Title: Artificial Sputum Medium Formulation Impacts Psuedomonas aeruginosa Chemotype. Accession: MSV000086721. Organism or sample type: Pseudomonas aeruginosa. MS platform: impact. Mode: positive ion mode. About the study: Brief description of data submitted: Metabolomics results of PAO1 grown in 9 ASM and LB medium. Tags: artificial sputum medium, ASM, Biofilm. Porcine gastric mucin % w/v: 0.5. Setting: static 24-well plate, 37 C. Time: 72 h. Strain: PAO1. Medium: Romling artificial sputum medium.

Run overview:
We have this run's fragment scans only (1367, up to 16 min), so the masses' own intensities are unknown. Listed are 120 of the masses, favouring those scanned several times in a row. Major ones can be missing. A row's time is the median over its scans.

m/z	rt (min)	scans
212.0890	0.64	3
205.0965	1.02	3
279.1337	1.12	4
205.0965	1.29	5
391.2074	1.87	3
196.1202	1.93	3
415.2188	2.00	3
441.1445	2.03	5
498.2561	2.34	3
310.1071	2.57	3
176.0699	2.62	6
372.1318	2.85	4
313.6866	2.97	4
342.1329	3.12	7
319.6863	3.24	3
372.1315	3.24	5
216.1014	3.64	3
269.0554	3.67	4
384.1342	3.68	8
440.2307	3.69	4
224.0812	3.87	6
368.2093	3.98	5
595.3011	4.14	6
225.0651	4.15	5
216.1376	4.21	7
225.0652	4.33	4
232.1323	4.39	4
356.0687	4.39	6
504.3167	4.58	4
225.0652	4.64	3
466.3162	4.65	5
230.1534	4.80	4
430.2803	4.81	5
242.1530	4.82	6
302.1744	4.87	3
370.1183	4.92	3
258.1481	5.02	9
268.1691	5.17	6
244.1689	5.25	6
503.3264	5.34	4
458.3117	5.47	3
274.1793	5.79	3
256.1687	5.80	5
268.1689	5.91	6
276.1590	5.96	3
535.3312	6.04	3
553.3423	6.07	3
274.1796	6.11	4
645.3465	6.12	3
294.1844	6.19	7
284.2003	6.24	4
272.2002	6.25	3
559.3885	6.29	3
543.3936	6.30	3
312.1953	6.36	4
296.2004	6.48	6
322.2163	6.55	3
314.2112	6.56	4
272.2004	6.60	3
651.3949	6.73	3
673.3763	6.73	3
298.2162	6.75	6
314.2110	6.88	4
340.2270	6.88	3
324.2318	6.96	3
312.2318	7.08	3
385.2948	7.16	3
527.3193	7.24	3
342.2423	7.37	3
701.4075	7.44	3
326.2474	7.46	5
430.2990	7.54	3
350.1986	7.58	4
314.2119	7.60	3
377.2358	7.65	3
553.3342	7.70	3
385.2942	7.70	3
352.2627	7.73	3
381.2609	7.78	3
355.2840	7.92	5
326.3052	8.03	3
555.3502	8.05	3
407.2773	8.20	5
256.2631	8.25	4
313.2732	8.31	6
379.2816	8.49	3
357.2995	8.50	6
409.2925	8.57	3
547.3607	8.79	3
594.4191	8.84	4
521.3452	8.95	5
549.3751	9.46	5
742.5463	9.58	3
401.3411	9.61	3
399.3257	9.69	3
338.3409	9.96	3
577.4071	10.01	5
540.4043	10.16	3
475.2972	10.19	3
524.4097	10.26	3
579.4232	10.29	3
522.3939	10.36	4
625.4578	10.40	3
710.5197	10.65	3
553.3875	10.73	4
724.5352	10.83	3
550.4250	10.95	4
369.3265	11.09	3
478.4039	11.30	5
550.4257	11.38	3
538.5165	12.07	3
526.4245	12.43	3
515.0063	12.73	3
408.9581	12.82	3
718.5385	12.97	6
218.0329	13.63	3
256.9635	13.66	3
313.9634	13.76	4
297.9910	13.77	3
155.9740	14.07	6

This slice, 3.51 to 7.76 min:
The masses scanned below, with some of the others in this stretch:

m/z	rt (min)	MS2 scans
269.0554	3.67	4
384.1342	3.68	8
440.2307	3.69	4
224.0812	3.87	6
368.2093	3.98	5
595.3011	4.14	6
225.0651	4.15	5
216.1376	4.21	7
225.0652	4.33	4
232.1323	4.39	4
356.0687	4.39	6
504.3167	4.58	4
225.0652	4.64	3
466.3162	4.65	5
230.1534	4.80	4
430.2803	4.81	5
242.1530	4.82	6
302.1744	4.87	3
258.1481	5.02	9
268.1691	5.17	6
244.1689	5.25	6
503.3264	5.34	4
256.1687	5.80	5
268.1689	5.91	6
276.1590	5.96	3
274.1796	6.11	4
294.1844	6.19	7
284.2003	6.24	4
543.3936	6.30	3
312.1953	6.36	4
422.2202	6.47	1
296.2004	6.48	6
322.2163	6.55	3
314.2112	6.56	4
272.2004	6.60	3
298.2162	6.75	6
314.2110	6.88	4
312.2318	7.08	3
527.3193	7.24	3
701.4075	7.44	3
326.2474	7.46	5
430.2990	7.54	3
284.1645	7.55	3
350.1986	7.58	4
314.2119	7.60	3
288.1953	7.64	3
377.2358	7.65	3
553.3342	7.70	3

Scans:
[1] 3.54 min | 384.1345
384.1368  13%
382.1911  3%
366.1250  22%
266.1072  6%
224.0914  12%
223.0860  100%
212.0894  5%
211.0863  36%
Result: Ion formula probably C23H18N3O3+. A better scan would help confirm this. (p = 0.74).
Assigned peaks: m/z 211.0863 C13H11N2O+; m/z 223.0860 C14H11N2O+; m/z 366.1250 C23H16N3O2+; m/z 384.1368 C23H18N3O3+ precursor

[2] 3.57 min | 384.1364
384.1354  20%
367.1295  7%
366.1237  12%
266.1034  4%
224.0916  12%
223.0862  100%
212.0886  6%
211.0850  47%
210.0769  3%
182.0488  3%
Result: Tentative formulas, best first: C17H20F2N3O5+ 0.15.

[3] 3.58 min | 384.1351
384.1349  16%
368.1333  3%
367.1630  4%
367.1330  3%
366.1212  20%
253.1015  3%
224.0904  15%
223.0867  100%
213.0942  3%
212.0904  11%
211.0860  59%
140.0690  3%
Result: Ion formula probably C23H18N3O3+. A better scan would help confirm this. (p = 0.69).
Assigned peaks: m/z 211.0860 C13H11N2O+; m/z 223.0867 C14H11N2O+; m/z 366.1212 C23H16N3O2+; m/z 384.1349 C23H18N3O3+ precursor

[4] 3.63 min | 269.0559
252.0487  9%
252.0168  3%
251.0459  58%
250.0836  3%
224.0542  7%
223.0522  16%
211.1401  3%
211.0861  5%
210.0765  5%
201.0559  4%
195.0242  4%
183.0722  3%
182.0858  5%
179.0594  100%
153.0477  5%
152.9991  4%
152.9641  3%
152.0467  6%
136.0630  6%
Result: Ion formula probably C14H9N2O4+. A better scan would help confirm this. (p = 0.67).
Assigned peaks: m/z 179.0594 C12H7N2+
Possible structures for C14H8N2O4 [M+H]+ (probability): Phenazine-1,6-dicarboxylic acid, O=C(O)c1cccc2nc3c(C(=O)O)cccc3nc12 0.14; phenazine-1,4-dicarboxylic acid, O=C(O)c1ccc(C(=O)O)c2nc3ccccc3nc12 0.03; phenazine-1,8-dicarboxylic acid, O=C(O)c1ccc2nc3cccc(C(=O)O)c3nc2c1 0.03; phenazine-1,9-dicarboxylic acid, O=C(O)c1cccc2nc3cccc(C(=O)O)c3nc12 0.03; something else 0.77

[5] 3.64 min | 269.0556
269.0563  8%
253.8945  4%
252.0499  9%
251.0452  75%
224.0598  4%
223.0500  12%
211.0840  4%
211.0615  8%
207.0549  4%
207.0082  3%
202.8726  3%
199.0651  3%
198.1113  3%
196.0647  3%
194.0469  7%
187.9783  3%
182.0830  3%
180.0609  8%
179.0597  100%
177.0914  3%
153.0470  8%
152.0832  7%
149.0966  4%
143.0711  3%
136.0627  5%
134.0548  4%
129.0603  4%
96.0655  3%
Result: [M+H]+ of C14H8N2O4, probably Phenazine-1,6-dicarboxylic acid, O=C(O)c1cccc2nc3c(C(=O)O)cccc3nc12. (p = 0.76). Class: Diazanaphthalenes.
Assigned peaks: m/z 179.0597 C12H7N2+; m/z 207.0549 C13H7N2O+; m/z 223.0500 C13H7N2O2+; m/z 269.0563 C14H9N2O4+ precursor
Possible structures for C14H8N2O4 [M+H]+ (probability): Phenazine-1,6-dicarboxylic acid, O=C(O)c1cccc2nc3c(C(=O)O)cccc3nc12 0.76; something else 0.24

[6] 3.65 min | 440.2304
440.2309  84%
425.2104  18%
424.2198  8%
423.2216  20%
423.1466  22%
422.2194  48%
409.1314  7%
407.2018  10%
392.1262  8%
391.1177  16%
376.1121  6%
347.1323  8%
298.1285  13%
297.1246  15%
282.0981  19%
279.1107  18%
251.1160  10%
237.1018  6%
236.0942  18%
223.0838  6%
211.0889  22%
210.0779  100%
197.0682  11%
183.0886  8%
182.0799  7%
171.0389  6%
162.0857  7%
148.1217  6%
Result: Mass differences fit H2O to 422.2194. Fragments with one fitting formula: 171.0389 C6H7N2O4+.

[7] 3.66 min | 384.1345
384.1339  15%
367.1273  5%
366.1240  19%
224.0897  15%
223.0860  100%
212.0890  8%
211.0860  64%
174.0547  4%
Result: Ion formula probably C23H18N3O3+. A better scan would help confirm this. (p = 0.66).
Assigned peaks: m/z 211.0860 C13H11N2O+; m/z 223.0860 C14H11N2O+; m/z 366.1240 C23H16N3O2+; m/z 384.1339 C23H18N3O3+ precursor

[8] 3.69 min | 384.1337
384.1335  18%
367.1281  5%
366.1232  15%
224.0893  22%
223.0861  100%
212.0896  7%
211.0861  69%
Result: Ion formula probably C23H18N3O3+. A better scan would help confirm this. (p = 0.72).
Assigned peaks: m/z 211.0861 C13H11N2O+; m/z 223.0861 C14H11N2O+; m/z 366.1232 C23H16N3O2+; m/z 384.1335 C23H18N3O3+ precursor

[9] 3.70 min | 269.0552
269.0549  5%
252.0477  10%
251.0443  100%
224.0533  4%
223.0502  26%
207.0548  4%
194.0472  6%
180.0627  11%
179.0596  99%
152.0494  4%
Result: [M+H]+ of C14H8N2O4, probably Phenazine-1,6-dicarboxylic acid, O=C(O)c1cccc2nc3c(C(=O)O)cccc3nc12. (p = 0.79).
Assigned peaks: m/z 179.0596 C12H7N2+; m/z 223.0502 C13H7N2O2+; m/z 269.0549 C14H9N2O4+ precursor
Possible structures for C14H8N2O4 [M+H]+ (probability): Phenazine-1,6-dicarboxylic acid, O=C(O)c1cccc2nc3c(C(=O)O)cccc3nc12 0.79; something else 0.21

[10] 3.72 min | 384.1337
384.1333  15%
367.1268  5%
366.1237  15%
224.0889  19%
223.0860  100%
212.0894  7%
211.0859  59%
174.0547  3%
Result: Ion formula probably C23H18N3O3+. A better scan would help confirm this. (p = 0.73).
Assigned peaks: m/z 211.0859 C13H11N2O+; m/z 223.0860 C14H11N2O+; m/z 366.1237 C23H16N3O2+; m/z 384.1333 C23H18N3O3+ precursor

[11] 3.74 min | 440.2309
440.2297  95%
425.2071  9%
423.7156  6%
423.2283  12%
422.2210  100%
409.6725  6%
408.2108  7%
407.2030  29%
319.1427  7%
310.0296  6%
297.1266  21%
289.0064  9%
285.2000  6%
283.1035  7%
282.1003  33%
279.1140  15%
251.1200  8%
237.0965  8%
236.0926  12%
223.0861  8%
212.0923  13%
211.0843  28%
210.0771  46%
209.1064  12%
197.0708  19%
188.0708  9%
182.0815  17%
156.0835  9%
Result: Mass differences fit H2O to 422.2210.

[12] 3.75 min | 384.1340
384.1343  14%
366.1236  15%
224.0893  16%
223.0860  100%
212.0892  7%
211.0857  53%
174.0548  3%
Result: Ion formula probably C23H18N3O3+. A better scan would help confirm this. (p = 0.68).
Assigned peaks: m/z 211.0857 C13H11N2O+; m/z 223.0860 C14H11N2O+; m/z 366.1236 C23H16N3O2+; m/z 384.1343 C23H18N3O3+ precursor

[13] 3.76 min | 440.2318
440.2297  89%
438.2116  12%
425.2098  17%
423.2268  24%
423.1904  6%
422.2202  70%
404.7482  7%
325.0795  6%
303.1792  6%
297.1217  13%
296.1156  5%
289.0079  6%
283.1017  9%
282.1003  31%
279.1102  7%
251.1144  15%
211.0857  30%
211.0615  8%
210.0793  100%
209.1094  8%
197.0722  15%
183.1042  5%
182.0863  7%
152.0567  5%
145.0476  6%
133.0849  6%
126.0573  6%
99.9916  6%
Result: Ion formula probably C28H30N3O2+. (p = 0.52).
Assigned peaks: m/z 210.0793 C13H10N2O+•; m/z 211.0857 C13H11N2O+; m/z 282.1003 C19H12N3+; m/z 422.2202 C28H28N3O+; m/z 425.2098 C27H27N3O2+•; m/z 440.2297 C28H30N3O2+ precursor

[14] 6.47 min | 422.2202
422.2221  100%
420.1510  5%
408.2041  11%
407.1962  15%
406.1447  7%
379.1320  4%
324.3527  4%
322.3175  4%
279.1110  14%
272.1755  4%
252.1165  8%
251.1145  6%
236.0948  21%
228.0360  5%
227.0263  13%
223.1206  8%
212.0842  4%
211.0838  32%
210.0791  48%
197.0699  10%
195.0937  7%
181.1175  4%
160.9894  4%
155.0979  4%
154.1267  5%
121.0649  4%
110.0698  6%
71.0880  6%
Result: Fragments with one fitting formula: 121.0649 C8H9O+.

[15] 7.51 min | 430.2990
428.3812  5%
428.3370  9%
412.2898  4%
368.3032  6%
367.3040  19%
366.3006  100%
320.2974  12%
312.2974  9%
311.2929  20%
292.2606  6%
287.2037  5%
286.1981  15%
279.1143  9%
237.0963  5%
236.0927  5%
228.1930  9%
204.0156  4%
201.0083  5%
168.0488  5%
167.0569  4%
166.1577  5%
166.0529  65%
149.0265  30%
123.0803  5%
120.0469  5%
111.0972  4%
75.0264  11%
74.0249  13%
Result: Ion C23H44NO4S+, likely [M+H]+ of C23H43NO4S; structure open. (p = 0.92). Class: Carboxylic acids and derivatives.
Assigned peaks: m/z 75.0264 C3H7S+; m/z 120.0469 C4H10NOS+; m/z 123.0803 C8H11O+; m/z 149.0265 C5H9O3S+; m/z 166.0529 C5H12NO3S+; m/z 166.1577 C11H20N+; m/z 311.2929 C20H39O2+; m/z 366.3006 C22H40NO3+; m/z 412.2898 C23H42NO3S+

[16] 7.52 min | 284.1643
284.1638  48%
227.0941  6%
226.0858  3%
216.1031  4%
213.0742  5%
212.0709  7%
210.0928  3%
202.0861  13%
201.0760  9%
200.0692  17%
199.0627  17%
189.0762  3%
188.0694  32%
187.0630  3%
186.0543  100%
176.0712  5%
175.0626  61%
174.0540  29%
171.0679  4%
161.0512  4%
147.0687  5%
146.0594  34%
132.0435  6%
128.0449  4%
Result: C18H22NO2+ fits the precursor's mass; [M+H]+ of C18H21NO2. Structure not assigned.
Assigned peaks: m/z 132.0435 C8H6NO+; m/z 146.0594 C9H8NO+; m/z 174.0540 C10H8NO2+; m/z 175.0626 C10H9NO2+•; m/z 176.0712 C10H10NO2+; m/z 186.0543 C11H8NO2+; m/z 188.0694 C11H10NO2+; m/z 199.0627 C12H9NO2+•; m/z 200.0692 C12H10NO2+; m/z 202.0861 C12H12NO2+; m/z 212.0709 C13H10NO2+; m/z 284.1638 C18H22NO2+ precursor

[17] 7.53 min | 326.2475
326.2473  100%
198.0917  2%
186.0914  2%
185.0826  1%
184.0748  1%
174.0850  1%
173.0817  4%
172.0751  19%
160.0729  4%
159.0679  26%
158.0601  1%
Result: Ion C22H32NO+, likely [M+H]+ of C22H31NO; structure open. (p = 0.96).
Assigned peaks: m/z 159.0679 C10H9NO+•; m/z 172.0751 C11H10NO+; m/z 186.0914 C12H12NO+; m/z 198.0917 C13H12NO+; m/z 326.2473 C22H32NO+ precursor

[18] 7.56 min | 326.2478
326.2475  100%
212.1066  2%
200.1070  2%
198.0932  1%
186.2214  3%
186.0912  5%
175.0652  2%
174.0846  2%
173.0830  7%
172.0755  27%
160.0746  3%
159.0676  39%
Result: Ion C22H32NO+, likely [M+H]+ of C22H31NO; structure open. (p = 0.93).
Assigned peaks: m/z 159.0676 C10H9NO+•; m/z 160.0746 C10H10NO+; m/z 172.0755 C11H10NO+; m/z 173.0830 C11H11NO+•; m/z 186.0912 C12H12NO+; m/z 200.1070 C13H14NO+; m/z 212.1066 C14H14NO+; m/z 326.2475 C22H32NO+ precursor

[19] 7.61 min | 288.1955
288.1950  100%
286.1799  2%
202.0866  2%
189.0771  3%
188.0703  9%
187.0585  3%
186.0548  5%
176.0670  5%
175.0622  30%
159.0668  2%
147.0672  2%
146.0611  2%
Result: The ion is C18H26NO2+. (p = 1.00).
Assigned peaks: m/z 175.0622 C10H9NO2+•; m/z 188.0703 C11H10NO2+; m/z 189.0771 C11H11NO2+•; m/z 202.0866 C12H12NO2+; m/z 288.1950 C18H26NO2+ precursor

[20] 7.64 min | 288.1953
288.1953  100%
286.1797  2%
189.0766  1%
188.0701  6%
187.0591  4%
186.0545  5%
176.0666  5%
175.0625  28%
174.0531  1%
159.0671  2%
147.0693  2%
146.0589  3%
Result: The ion is C18H26NO2+. (p = 1.00).
Assigned peaks: m/z 146.0589 C9H8NO+; m/z 175.0625 C10H9NO2+•; m/z 188.0701 C11H10NO2+; m/z 288.1953 C18H26NO2+ precursor

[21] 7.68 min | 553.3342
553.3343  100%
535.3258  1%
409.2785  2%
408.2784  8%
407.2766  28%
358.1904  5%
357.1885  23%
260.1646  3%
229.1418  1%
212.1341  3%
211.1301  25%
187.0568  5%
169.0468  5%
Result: Ion C28H50NaO9+, likely [M+Na]+ of C28H50O9; structure open. (p = 0.99). Class: Fatty Acyls.
Assigned peaks: m/z 169.0468 C6H10NaO4+; m/z 187.0568 C6H12NaO5+; m/z 211.1301 C10H20NaO3+; m/z 407.2766 C22H40NaO5+; m/z 553.3343 C28H50NaO9+ precursor
Possible structures for C28H50O9 [M+Na]+ (probability): CCCCCCC=CCC(CC(=O)OC(CCCCCCC)CC(=O)O)OC1OC(C)C(O)C(O)C1O 0.12; CCCCCCCC=CC(CC(=O)O)OC(=O)CC(CCCCCCC)OC1OC(C)C(O)C(O)C1O (in silico) 0.11; something else 0.77

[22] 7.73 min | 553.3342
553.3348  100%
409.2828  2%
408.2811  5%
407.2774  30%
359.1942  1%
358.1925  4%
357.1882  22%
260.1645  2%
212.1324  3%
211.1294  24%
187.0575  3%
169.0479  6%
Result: Ion C28H50NaO9+, likely [M+Na]+ of C28H50O9; structure open. (p = 0.99).
Assigned peaks: m/z 169.0479 C6H10NaO4+; m/z 187.0575 C6H12NaO5+; m/z 211.1294 C10H20NaO3+; m/z 553.3348 C28H50NaO9+ precursor
Possible structures for C28H50O9 [M+Na]+ (probability): CCCCCCC=CCC(CC(=O)OC(CCCCCCC)CC(=O)O)OC1OC(C)C(O)C(O)C1O 0.12; CCCCCCCC=CC(CC(=O)O)OC(=O)CC(CCCCCCC)OC1OC(C)C(O)C(O)C1O (in silico) 0.11; something else 0.77

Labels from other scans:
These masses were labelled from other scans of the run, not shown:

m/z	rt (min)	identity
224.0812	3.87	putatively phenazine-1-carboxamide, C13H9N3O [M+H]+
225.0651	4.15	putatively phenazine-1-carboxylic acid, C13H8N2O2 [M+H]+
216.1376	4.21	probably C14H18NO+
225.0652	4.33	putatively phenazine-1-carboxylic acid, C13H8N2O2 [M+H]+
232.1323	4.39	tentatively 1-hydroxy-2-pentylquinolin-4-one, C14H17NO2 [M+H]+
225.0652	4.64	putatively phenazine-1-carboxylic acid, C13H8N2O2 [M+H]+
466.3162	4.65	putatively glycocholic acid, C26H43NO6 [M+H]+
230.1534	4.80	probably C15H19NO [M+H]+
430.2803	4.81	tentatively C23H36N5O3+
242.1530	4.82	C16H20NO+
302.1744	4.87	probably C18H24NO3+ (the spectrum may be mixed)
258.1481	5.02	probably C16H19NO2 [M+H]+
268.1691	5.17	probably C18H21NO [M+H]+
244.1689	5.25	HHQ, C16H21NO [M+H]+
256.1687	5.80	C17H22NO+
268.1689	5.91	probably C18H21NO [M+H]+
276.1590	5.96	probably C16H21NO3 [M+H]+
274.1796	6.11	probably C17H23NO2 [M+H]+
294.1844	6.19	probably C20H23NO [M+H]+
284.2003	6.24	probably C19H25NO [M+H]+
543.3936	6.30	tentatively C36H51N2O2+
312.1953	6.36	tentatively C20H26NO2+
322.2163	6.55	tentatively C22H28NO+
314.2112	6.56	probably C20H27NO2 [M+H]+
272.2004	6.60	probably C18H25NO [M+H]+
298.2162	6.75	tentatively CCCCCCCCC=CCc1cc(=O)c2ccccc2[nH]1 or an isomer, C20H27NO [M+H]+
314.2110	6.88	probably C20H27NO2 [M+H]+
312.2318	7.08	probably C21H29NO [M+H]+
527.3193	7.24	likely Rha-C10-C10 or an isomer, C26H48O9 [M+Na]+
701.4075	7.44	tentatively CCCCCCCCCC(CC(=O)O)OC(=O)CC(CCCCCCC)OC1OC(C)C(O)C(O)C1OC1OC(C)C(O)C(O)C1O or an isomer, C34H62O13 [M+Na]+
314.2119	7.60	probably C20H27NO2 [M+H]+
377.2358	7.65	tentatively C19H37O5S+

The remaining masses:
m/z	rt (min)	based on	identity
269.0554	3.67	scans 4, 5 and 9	likely Phenazine-1,6-dicarboxylic acid, C14H8N2O4 [M+H]+
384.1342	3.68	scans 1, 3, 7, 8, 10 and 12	tentatively C23H18N3O3+
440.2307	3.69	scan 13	tentatively C28H30N3O2+
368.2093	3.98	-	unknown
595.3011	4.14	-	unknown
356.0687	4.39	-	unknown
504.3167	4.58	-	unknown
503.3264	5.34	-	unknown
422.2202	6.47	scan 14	unknown
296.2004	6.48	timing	probably [M+H-H2O]+ of the molecule that gives 314.2112 (C20H27NO2)
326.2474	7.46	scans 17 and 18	probably C22H31NO [M+H]+
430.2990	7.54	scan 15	probably C23H43NO4S [M+H]+
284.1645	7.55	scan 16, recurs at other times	probably C18H21NO2 [M+H]+ (perhaps background, or a peak's tail)
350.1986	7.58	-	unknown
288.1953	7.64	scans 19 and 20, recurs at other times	C18H26NO2+ (perhaps background, or a peak's tail)
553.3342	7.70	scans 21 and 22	probably C28H50O9 [M+Na]+

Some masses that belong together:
- At 6.56 min, 2 masses probably come from one molecule, C20H27NO2: 314.2112 [M+H]+ and 296.2004 [M+H-H2O]+.